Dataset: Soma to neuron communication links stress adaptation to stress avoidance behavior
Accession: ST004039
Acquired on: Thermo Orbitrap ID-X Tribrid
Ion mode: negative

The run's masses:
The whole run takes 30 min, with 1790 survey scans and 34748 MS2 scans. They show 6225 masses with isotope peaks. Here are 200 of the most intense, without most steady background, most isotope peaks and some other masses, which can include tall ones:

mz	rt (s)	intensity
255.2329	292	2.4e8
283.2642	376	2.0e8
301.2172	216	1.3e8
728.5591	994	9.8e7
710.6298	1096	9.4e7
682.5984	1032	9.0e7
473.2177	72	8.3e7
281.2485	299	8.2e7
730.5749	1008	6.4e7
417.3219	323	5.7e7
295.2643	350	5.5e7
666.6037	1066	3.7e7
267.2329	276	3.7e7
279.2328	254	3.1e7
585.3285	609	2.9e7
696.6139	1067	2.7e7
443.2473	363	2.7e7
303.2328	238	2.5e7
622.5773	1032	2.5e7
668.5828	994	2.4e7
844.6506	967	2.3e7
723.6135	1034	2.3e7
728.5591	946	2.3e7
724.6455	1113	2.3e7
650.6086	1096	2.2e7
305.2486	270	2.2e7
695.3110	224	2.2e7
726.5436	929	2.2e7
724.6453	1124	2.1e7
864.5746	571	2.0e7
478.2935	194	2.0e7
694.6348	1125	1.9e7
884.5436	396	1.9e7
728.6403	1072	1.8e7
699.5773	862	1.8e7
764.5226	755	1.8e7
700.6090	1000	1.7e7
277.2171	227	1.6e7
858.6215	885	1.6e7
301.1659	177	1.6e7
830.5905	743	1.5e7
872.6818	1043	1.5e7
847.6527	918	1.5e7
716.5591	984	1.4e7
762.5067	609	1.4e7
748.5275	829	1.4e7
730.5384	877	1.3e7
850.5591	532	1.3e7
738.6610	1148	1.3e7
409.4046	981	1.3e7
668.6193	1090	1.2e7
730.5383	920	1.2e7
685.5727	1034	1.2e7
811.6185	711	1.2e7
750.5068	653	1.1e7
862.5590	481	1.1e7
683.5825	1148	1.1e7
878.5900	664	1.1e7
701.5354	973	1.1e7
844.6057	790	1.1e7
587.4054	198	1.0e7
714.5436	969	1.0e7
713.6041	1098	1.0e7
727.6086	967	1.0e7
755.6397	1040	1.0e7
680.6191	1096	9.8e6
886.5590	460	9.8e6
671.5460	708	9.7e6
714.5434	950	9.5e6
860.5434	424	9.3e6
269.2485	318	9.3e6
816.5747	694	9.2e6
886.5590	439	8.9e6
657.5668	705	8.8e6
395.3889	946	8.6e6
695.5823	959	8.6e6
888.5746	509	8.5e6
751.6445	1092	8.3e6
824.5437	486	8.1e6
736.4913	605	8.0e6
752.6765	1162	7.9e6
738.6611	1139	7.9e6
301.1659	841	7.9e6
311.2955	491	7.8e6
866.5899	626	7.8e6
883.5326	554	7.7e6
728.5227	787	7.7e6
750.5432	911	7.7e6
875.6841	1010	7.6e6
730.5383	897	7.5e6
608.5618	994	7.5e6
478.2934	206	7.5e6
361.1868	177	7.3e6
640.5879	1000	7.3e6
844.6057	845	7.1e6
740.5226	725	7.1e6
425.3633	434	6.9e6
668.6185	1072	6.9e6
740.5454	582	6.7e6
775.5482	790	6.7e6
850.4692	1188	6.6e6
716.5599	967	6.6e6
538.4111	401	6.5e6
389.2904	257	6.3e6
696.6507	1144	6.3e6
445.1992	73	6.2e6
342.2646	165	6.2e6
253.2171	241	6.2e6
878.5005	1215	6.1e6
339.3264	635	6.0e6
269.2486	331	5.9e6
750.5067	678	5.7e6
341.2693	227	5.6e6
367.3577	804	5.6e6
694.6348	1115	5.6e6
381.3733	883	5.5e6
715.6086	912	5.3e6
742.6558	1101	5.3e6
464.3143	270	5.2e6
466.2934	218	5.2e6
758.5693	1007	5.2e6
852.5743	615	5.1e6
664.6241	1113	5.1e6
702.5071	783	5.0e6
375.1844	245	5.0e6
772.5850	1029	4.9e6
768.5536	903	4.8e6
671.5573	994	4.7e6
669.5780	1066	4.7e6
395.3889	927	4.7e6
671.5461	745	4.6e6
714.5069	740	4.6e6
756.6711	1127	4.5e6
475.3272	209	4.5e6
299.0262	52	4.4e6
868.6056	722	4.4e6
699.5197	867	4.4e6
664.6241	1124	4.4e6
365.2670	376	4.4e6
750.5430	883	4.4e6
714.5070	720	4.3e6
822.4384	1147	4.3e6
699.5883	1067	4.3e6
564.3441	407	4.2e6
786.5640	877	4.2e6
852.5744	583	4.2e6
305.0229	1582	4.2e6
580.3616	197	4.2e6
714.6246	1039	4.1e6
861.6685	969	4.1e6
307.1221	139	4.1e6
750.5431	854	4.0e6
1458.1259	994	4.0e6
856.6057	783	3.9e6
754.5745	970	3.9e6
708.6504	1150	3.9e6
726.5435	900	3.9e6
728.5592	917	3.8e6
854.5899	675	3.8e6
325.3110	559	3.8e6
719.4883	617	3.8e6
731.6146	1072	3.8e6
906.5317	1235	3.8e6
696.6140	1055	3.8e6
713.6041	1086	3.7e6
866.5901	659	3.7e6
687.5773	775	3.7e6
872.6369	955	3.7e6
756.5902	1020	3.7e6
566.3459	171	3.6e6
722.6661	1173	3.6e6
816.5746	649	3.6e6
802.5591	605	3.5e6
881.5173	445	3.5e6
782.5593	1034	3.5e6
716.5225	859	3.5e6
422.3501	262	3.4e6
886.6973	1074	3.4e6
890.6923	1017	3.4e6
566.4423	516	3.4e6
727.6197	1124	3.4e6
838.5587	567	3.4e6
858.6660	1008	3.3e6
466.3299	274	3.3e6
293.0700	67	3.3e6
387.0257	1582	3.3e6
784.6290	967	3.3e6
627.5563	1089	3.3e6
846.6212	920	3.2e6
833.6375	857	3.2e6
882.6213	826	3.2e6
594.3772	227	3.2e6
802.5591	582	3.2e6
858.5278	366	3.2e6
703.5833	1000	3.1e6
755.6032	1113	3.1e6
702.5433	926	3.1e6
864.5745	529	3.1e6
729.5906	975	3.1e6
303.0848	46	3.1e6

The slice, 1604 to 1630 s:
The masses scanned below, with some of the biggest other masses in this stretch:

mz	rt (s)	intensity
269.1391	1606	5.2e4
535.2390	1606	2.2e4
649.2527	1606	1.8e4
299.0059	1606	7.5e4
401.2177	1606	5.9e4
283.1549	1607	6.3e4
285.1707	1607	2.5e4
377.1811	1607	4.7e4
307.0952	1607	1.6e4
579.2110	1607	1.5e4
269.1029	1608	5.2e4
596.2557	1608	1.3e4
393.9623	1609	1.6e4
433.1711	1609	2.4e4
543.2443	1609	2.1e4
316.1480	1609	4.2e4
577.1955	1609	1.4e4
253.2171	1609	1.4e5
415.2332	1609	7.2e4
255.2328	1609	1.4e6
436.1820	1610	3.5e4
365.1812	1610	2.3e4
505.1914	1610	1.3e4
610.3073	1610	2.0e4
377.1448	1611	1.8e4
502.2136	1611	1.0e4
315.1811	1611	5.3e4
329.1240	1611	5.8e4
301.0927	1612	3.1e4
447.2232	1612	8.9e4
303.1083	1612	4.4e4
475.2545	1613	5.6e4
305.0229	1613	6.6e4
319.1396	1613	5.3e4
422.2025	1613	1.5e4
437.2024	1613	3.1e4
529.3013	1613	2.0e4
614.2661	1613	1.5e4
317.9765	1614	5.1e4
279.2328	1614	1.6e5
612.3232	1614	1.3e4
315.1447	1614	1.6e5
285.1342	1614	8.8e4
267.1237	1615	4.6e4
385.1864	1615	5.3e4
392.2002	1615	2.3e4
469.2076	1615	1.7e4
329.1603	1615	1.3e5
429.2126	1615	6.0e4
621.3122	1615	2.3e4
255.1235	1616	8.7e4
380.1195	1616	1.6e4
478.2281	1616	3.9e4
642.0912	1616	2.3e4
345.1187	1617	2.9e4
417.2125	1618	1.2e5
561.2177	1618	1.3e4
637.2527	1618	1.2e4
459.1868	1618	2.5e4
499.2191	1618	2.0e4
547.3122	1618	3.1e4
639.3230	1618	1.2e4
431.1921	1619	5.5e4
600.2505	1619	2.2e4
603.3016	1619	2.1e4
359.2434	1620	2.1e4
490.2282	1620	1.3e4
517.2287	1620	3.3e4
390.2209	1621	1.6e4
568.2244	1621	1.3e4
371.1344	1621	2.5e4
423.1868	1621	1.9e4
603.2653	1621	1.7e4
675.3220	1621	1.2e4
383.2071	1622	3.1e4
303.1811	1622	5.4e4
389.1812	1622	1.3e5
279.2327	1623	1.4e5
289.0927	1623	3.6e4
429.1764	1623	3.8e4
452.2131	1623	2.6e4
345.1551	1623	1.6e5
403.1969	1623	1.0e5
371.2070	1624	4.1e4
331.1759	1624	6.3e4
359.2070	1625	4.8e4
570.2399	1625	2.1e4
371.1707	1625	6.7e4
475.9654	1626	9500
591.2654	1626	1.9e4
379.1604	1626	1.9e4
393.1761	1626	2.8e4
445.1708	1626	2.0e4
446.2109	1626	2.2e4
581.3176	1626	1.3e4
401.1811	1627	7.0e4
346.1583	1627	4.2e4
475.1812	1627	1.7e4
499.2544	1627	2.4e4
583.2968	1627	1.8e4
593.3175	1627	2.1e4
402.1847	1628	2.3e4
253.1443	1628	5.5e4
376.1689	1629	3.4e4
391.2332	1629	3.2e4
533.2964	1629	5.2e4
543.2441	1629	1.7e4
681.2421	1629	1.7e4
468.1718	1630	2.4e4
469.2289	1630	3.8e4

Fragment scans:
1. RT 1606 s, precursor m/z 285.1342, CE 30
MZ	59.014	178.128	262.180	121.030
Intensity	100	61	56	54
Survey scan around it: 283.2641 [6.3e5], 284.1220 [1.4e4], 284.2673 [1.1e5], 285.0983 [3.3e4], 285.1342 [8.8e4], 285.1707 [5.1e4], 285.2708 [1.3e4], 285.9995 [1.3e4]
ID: Tentative composition C14H21O6-. Confidence 0.80. The spectrum may be mixed.

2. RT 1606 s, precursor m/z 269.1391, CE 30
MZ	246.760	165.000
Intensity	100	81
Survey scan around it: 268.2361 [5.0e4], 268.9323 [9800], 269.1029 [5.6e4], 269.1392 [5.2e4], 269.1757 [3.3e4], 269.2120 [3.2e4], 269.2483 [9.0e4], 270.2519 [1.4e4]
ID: Tentative composition C14H21O5-. A better scan would help confirm this. The spectrum may be mixed.

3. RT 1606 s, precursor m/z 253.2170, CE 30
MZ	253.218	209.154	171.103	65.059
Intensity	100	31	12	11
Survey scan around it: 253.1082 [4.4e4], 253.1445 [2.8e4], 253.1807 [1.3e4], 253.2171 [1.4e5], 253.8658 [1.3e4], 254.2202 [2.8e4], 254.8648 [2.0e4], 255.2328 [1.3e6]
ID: Ion C16H29O2-, likely [M-H]- of C16H30O2; structure open. Confidence 0.75.

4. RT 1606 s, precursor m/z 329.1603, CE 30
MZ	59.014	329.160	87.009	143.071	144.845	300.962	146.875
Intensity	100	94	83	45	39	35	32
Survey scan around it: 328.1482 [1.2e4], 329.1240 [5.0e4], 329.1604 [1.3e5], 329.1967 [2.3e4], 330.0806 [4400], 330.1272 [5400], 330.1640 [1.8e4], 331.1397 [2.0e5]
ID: Tentative composition C16H25O7-. A better scan would help confirm this. Confidence 0.89.

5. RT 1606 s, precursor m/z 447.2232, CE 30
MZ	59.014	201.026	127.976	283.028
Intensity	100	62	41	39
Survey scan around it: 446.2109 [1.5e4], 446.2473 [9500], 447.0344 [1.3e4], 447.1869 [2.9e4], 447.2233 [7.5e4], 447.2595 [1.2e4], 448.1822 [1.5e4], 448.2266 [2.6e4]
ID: Tentative composition C21H35O10-. A better scan would help confirm this. Confidence 0.71. The spectrum may be mixed.

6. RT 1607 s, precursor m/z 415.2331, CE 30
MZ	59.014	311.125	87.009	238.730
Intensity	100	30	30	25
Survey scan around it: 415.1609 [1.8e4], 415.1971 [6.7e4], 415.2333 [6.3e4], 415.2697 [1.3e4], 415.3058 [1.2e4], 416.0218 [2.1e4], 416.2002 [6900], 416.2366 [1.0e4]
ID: Peaks explained: 87.009 C3H3O3-, 59.014 C2H3O2-. Tentative composition C21H35O8-. Confidence 0.85. The spectrum may be mixed.

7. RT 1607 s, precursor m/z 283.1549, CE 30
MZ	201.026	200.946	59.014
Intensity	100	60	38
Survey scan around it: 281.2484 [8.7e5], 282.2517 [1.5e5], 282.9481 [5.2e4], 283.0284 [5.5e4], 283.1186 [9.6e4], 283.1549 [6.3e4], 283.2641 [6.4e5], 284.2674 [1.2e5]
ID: Tentative composition C15H23O5-. A better scan would help confirm this. The spectrum may be mixed.

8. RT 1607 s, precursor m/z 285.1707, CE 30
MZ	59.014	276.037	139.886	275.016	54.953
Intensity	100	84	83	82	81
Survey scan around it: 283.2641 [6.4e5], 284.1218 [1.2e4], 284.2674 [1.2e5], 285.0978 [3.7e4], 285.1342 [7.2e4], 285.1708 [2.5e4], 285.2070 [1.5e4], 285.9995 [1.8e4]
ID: Tentative composition C15H25O5-. A better scan would help confirm this. Some main peaks are unassigned, so the spectrum may be mixed. The spectrum may be mixed.

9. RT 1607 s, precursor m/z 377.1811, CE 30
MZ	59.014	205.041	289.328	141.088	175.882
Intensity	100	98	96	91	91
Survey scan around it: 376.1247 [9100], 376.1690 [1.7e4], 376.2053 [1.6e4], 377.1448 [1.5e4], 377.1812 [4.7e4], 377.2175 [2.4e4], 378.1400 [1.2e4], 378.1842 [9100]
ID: Tentative composition C17H29O9-. Some main peaks are unassigned, so the spectrum may be mixed. The spectrum may be mixed.

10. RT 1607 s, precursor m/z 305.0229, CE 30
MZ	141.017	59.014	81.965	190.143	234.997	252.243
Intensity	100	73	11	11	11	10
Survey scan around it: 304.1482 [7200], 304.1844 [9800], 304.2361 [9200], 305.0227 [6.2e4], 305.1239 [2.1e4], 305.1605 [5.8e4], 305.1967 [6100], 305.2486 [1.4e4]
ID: Probably not a sample metabolite as such: salt cluster ion, C8H12O8Na3-. A better scan would help confirm this. Confidence 0.95. The spectrum may be mixed.

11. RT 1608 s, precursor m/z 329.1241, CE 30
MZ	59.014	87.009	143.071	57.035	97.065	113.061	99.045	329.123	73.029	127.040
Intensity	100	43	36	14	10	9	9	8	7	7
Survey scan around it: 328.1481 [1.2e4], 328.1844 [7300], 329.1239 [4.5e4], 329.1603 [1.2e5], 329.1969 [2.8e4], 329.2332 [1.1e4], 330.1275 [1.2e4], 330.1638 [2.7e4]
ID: Tentative composition C15H21O8-. A better scan would help confirm this. Confidence 0.86. The spectrum may be mixed.

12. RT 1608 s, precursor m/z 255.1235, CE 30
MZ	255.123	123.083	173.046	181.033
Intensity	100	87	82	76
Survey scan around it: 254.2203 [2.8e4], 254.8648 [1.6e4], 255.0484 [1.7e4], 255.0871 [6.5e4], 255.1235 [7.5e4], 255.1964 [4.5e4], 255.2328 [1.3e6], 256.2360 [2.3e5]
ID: Ion formula C13H19O5-; adduct and structure open. A better scan would help confirm this. The spectrum may be mixed.

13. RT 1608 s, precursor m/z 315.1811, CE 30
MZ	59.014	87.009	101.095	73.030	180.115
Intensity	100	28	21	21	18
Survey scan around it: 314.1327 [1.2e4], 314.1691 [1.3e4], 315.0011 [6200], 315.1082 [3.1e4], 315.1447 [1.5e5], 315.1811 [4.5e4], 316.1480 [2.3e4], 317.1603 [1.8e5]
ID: Fragments: 87.009 C3H3O3-, 73.030 C3H5O2-, 59.014 C2H3O2-. Tentative composition C16H27O6-. Confidence 0.90. The spectrum may be mixed.

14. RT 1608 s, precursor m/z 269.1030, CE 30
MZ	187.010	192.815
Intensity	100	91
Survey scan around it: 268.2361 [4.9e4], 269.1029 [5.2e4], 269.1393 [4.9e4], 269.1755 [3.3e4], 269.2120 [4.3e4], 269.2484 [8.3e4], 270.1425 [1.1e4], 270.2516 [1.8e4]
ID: Tentative composition C13H17O6-. A better scan would help confirm this. The spectrum may be mixed.

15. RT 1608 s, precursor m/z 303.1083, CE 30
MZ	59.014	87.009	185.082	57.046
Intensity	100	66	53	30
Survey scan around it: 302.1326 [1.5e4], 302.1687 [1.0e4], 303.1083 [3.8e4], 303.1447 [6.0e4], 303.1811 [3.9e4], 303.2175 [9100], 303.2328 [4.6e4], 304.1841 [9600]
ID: Tentative composition C13H19O8-. Confidence 0.87. The spectrum may be mixed.

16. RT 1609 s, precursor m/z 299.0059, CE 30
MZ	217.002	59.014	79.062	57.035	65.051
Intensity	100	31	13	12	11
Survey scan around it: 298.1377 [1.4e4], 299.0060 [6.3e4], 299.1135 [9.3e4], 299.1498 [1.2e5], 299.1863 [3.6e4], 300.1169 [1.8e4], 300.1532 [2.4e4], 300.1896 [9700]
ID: No annotation. The spectrum may be mixed.

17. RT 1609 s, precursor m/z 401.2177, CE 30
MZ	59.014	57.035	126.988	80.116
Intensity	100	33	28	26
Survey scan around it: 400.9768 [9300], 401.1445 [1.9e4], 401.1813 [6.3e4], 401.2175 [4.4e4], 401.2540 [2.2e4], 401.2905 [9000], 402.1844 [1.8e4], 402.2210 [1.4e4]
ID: Fragment formulas: 59.014 C2H3O2-, 57.035 C3H5O-. Tentative composition C20H33O8-. Confidence 0.89. The spectrum may be mixed.

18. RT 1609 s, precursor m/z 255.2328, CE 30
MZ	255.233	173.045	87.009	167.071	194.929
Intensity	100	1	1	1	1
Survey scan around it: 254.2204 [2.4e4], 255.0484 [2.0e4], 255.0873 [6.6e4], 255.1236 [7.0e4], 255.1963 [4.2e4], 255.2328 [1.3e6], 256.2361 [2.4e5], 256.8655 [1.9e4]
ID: Ion formula C16H31O2-; adduct and structure open. A better scan would help confirm this.

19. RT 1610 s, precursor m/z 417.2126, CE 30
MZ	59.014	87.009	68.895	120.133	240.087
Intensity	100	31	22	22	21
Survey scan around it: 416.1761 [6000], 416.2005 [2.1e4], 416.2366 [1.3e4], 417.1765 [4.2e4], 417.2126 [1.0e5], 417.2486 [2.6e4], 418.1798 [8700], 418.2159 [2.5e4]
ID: Tentative composition C20H33O9-. Confidence 0.64.

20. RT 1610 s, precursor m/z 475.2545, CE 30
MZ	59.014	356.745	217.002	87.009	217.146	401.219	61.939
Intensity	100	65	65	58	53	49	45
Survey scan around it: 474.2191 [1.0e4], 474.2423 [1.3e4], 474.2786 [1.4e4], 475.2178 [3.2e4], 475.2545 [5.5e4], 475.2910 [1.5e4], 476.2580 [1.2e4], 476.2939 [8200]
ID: Tentative composition C23H39O10-. Another ion of the same compound would help confirm this.

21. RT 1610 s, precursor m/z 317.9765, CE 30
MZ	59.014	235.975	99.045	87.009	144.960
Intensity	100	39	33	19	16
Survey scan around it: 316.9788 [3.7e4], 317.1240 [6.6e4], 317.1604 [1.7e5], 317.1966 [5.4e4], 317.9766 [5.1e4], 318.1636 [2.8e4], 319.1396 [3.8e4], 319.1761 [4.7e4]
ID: Unknown. The spectrum may be mixed.

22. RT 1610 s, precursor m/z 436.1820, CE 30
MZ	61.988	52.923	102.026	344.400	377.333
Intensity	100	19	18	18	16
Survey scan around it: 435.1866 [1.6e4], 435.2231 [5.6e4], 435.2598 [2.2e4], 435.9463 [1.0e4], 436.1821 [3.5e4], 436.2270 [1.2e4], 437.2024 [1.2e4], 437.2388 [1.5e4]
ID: Tentative formulas, best first: C18H30NO11-, score 0.28. The spectrum may be mixed.

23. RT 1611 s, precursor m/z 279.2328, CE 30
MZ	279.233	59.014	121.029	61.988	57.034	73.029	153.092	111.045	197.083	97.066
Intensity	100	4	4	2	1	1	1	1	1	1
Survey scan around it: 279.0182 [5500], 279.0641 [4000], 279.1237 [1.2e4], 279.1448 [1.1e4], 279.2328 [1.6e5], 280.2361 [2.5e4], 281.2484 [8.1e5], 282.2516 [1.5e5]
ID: Peaks explained: 153.092 C9H13O2-, 73.029 C3H5O2-, 59.014 C2H3O2-, 57.034 C3H5O-. Ion formula C18H31O2-; adduct and structure open. Confidence 0.98.

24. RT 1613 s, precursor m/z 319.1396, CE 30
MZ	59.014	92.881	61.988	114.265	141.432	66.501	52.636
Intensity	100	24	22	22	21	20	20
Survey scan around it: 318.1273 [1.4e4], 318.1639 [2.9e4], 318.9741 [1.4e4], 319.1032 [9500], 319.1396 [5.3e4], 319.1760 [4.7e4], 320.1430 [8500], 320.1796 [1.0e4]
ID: Tentative composition C14H23O8-. Some main peaks are unassigned, so the spectrum may be mixed. The spectrum may be mixed.

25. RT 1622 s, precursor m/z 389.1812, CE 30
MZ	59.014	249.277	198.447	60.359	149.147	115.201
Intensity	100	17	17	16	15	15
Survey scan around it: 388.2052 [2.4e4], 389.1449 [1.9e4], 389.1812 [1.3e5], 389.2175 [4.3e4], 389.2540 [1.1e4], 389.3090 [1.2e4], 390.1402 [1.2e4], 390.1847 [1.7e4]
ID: Tentative composition C18H29O9-. Confidence 0.71.

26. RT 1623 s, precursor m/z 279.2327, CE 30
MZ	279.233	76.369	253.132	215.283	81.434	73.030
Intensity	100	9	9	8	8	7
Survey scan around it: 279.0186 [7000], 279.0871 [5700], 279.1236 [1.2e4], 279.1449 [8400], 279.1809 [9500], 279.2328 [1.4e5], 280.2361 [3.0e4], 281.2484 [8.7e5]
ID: Ion formula C18H31O2-; adduct and structure open. A better scan would help confirm this.

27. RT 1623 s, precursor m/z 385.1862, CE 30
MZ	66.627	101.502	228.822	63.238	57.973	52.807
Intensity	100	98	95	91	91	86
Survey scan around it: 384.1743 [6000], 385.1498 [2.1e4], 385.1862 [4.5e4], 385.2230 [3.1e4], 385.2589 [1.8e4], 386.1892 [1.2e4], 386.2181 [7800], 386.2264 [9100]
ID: Tentative composition C19H29O8-. A better scan would help confirm this. Some main peaks are unassigned, so the spectrum may be mixed. The spectrum may be mixed.

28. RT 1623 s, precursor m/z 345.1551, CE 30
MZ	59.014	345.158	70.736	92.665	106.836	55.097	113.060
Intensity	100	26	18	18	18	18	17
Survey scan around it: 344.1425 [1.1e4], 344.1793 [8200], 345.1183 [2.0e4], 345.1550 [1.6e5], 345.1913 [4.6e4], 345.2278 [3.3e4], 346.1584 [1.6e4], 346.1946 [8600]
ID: Ion formula C16H25O8-; adduct and structure open. A better scan would help confirm this. Confidence 0.95.

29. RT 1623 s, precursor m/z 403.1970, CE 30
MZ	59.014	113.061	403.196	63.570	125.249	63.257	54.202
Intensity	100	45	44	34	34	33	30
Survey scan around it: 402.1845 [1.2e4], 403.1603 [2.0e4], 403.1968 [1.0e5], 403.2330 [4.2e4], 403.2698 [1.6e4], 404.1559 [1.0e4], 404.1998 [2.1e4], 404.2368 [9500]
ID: Assigned ions: 113.061 C6H9O2-, 59.014 C2H3O2-. Tentative composition C19H31O9-. Confidence 0.62.

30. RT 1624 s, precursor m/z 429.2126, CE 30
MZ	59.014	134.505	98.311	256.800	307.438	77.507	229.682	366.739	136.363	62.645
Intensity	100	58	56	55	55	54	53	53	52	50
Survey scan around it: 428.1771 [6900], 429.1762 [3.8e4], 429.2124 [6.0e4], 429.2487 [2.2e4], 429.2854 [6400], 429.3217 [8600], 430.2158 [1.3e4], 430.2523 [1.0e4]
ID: Tentative composition C21H33O9-. Another ion of the same compound would help confirm this. Some main peaks are unassigned, so the spectrum may be mixed. The spectrum may be mixed.

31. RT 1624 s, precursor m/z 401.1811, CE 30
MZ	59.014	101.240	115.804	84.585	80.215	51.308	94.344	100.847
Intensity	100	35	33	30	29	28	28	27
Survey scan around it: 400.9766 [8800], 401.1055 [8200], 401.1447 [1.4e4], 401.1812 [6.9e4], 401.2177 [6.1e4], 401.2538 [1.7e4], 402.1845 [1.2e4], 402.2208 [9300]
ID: Tentative composition C19H29O9-. A better scan would help confirm this. Some main peaks are unassigned, so the spectrum may be mixed. The spectrum may be mixed.

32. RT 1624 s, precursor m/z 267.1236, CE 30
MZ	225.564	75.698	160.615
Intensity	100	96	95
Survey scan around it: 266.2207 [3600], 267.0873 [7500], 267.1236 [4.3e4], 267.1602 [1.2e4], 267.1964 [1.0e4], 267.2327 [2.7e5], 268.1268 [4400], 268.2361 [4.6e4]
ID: Tentative composition C14H19O5-. Another ion of the same compound would help confirm this. The spectrum may be mixed.

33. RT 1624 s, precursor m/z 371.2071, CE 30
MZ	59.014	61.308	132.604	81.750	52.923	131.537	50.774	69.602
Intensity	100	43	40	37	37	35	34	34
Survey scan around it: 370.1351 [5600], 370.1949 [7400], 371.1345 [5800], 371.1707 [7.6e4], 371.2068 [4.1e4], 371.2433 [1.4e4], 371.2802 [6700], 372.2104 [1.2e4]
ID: Ion formula C19H31O7-; adduct and structure open. A better scan would help confirm this. Some main peaks are unassigned, so the spectrum may be mixed. The spectrum may be mixed.

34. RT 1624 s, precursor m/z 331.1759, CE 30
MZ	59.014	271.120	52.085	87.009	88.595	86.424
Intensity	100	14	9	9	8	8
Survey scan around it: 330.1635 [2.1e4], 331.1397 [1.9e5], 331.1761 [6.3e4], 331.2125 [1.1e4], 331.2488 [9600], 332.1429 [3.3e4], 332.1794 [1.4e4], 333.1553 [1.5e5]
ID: Ion formula C16H27O7-; adduct and structure open. Confidence 0.98. The spectrum may be mixed.

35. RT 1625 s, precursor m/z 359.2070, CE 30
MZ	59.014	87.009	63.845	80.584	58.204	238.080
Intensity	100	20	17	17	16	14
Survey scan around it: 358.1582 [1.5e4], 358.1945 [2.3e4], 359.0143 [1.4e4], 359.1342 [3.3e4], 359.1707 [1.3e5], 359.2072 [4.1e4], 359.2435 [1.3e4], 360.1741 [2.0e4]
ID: Ion formula C18H31O7-; adduct and structure open. Confidence 0.98. The spectrum may be mixed.

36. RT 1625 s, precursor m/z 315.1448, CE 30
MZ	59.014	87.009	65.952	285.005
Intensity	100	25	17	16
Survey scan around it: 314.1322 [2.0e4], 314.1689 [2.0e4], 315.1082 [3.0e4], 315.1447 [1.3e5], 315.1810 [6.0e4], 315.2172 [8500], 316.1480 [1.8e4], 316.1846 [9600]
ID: Ion formula C15H23O7-; adduct and structure open. A better scan would help confirm this. Confidence 0.91.

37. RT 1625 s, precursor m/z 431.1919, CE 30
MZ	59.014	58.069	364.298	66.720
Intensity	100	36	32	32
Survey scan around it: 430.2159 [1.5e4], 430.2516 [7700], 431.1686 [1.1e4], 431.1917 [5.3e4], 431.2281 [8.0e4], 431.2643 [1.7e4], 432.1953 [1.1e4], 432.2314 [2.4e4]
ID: Tentative composition C20H31O10-. Confidence 0.54. The spectrum may be mixed.

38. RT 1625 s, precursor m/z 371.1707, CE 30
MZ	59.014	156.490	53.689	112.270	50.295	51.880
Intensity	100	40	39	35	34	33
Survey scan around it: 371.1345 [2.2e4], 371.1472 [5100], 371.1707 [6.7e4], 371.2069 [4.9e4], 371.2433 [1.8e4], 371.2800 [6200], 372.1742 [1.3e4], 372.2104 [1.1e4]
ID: Ion formula C18H27O8-; adduct and structure open. A better scan would help confirm this. Some main peaks are unassigned, so the spectrum may be mixed. The spectrum may be mixed.

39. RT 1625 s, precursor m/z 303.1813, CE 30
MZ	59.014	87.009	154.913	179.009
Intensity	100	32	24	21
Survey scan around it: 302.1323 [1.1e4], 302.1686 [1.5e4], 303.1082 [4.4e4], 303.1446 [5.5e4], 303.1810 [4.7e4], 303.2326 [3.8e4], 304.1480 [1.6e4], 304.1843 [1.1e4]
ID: Fragments: 87.009 C3H3O3-, 59.014 C2H3O2-. Tentative composition C15H27O6-. Confidence 0.64. The spectrum may be mixed.

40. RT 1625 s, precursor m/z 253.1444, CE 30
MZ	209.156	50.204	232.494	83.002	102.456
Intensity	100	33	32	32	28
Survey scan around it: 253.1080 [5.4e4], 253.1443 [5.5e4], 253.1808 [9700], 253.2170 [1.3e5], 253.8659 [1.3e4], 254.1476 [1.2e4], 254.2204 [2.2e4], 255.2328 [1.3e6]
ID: Ion formula C14H21O4-; adduct and structure open. A better scan would help confirm this. The spectrum may be mixed.

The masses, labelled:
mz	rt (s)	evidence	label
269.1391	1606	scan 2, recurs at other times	tentatively C14H21O5- (the spectrum may be mixed) (perhaps background, or a peak's tail)
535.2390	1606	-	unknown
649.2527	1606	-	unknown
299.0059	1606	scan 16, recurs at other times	unknown (perhaps background, or a peak's tail)
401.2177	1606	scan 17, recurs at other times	tentatively C20H33O8- (the spectrum may be mixed) (perhaps background, or a peak's tail)
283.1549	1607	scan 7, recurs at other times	tentatively C15H23O5- (the spectrum may be mixed) (perhaps background, or a peak's tail)
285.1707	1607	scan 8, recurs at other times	tentatively C15H25O5- (the spectrum may be mixed) (perhaps background, or a peak's tail)
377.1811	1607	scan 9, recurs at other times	tentatively C17H29O9- (the spectrum may be mixed) (perhaps background, or a peak's tail)
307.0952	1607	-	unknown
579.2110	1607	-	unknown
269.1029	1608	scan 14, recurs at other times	tentatively C13H17O6- (the spectrum may be mixed) (perhaps background, or a peak's tail)
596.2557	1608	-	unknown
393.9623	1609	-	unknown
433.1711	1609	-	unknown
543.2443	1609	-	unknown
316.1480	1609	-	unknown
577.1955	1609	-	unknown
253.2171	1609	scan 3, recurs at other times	probably C16H30O2 [M-H]- (perhaps background, or a peak's tail)
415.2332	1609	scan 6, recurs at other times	tentatively C21H35O8- (the spectrum may be mixed) (perhaps background, or a peak's tail)
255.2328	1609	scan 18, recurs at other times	probably C16H31O2- (perhaps background, or a peak's tail)
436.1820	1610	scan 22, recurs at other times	unknown (perhaps background, or a peak's tail)
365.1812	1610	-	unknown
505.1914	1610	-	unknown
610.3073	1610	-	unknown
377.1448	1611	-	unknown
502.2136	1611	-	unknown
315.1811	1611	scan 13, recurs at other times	tentatively C16H27O6- (the spectrum may be mixed) (perhaps background, or a peak's tail)
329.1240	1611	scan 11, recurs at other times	tentatively C15H21O8- (the spectrum may be mixed) (perhaps background, or a peak's tail)
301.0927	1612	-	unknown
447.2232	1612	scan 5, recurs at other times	tentatively C21H35O10- (the spectrum may be mixed) (perhaps background, or a peak's tail)
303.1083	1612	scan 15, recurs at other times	tentatively C13H19O8- (the spectrum may be mixed) (perhaps background, or a peak's tail)
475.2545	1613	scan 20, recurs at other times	tentatively C23H39O10- (perhaps background, or a peak's tail)
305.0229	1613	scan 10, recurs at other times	probably a salt cluster ion (perhaps background, or a peak's tail)
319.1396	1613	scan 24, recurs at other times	tentatively C14H23O8- (the spectrum may be mixed) (perhaps background, or a peak's tail)
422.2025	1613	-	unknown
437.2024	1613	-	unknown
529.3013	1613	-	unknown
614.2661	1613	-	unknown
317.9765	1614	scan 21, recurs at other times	unknown (perhaps background, or a peak's tail)
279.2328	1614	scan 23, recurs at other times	C18H31O2- (perhaps background, or a peak's tail)
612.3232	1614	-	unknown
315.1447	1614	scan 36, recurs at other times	probably C15H23O7- (perhaps background, or a peak's tail)
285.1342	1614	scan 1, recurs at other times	tentatively C14H21O6- (the spectrum may be mixed) (perhaps background, or a peak's tail)
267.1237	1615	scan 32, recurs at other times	tentatively C14H19O5- (the spectrum may be mixed) (perhaps background, or a peak's tail)
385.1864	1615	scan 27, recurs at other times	tentatively C19H29O8- (the spectrum may be mixed) (perhaps background, or a peak's tail)
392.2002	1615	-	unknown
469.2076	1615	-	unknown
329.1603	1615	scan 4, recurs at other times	tentatively C16H25O7- (perhaps background, or a peak's tail)
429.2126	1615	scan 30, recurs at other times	tentatively C21H33O9- (the spectrum may be mixed) (perhaps background, or a peak's tail)
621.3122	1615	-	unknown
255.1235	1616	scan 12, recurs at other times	probably C13H19O5- (the spectrum may be mixed) (perhaps background, or a peak's tail)
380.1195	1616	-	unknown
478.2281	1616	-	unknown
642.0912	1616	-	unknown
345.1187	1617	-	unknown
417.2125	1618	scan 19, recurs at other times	tentatively C20H33O9- (perhaps background, or a peak's tail)
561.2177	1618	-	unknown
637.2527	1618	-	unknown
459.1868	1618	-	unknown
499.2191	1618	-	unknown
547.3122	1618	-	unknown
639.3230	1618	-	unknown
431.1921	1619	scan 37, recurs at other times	tentatively C20H31O10- (the spectrum may be mixed) (perhaps background, or a peak's tail)
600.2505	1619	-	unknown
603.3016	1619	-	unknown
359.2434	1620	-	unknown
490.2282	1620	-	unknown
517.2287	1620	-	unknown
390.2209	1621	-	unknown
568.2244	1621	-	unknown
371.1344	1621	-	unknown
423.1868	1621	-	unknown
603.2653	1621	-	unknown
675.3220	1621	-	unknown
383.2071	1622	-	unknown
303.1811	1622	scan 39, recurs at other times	tentatively C15H27O6- (the spectrum may be mixed) (perhaps background, or a peak's tail)
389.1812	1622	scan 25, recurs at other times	tentatively C18H29O9- (perhaps background, or a peak's tail)
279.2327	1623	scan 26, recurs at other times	probably C18H31O2- (perhaps background, or a peak's tail)
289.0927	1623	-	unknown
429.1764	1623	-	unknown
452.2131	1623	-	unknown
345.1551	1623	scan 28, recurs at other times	probably C16H25O8- (perhaps background, or a peak's tail)
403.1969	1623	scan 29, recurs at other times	tentatively C19H31O9- (perhaps background, or a peak's tail)
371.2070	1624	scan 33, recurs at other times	probably C19H31O7- (the spectrum may be mixed) (perhaps background, or a peak's tail)
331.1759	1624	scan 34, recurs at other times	C16H27O7- (the spectrum may be mixed) (perhaps background, or a peak's tail)
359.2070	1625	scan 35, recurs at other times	C18H31O7- (the spectrum may be mixed) (perhaps background, or a peak's tail)
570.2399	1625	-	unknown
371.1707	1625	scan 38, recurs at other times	probably C18H27O8- (the spectrum may be mixed) (perhaps background, or a peak's tail)
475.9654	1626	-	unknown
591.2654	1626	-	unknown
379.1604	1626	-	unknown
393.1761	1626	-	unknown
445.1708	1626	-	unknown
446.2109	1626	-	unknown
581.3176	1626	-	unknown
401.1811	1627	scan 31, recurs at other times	tentatively C19H29O9- (the spectrum may be mixed) (perhaps background, or a peak's tail)
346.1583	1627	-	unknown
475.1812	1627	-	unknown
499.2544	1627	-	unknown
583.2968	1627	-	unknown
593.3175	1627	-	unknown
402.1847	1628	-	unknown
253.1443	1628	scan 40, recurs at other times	probably C14H21O4- (the spectrum may be mixed) (perhaps background, or a peak's tail)
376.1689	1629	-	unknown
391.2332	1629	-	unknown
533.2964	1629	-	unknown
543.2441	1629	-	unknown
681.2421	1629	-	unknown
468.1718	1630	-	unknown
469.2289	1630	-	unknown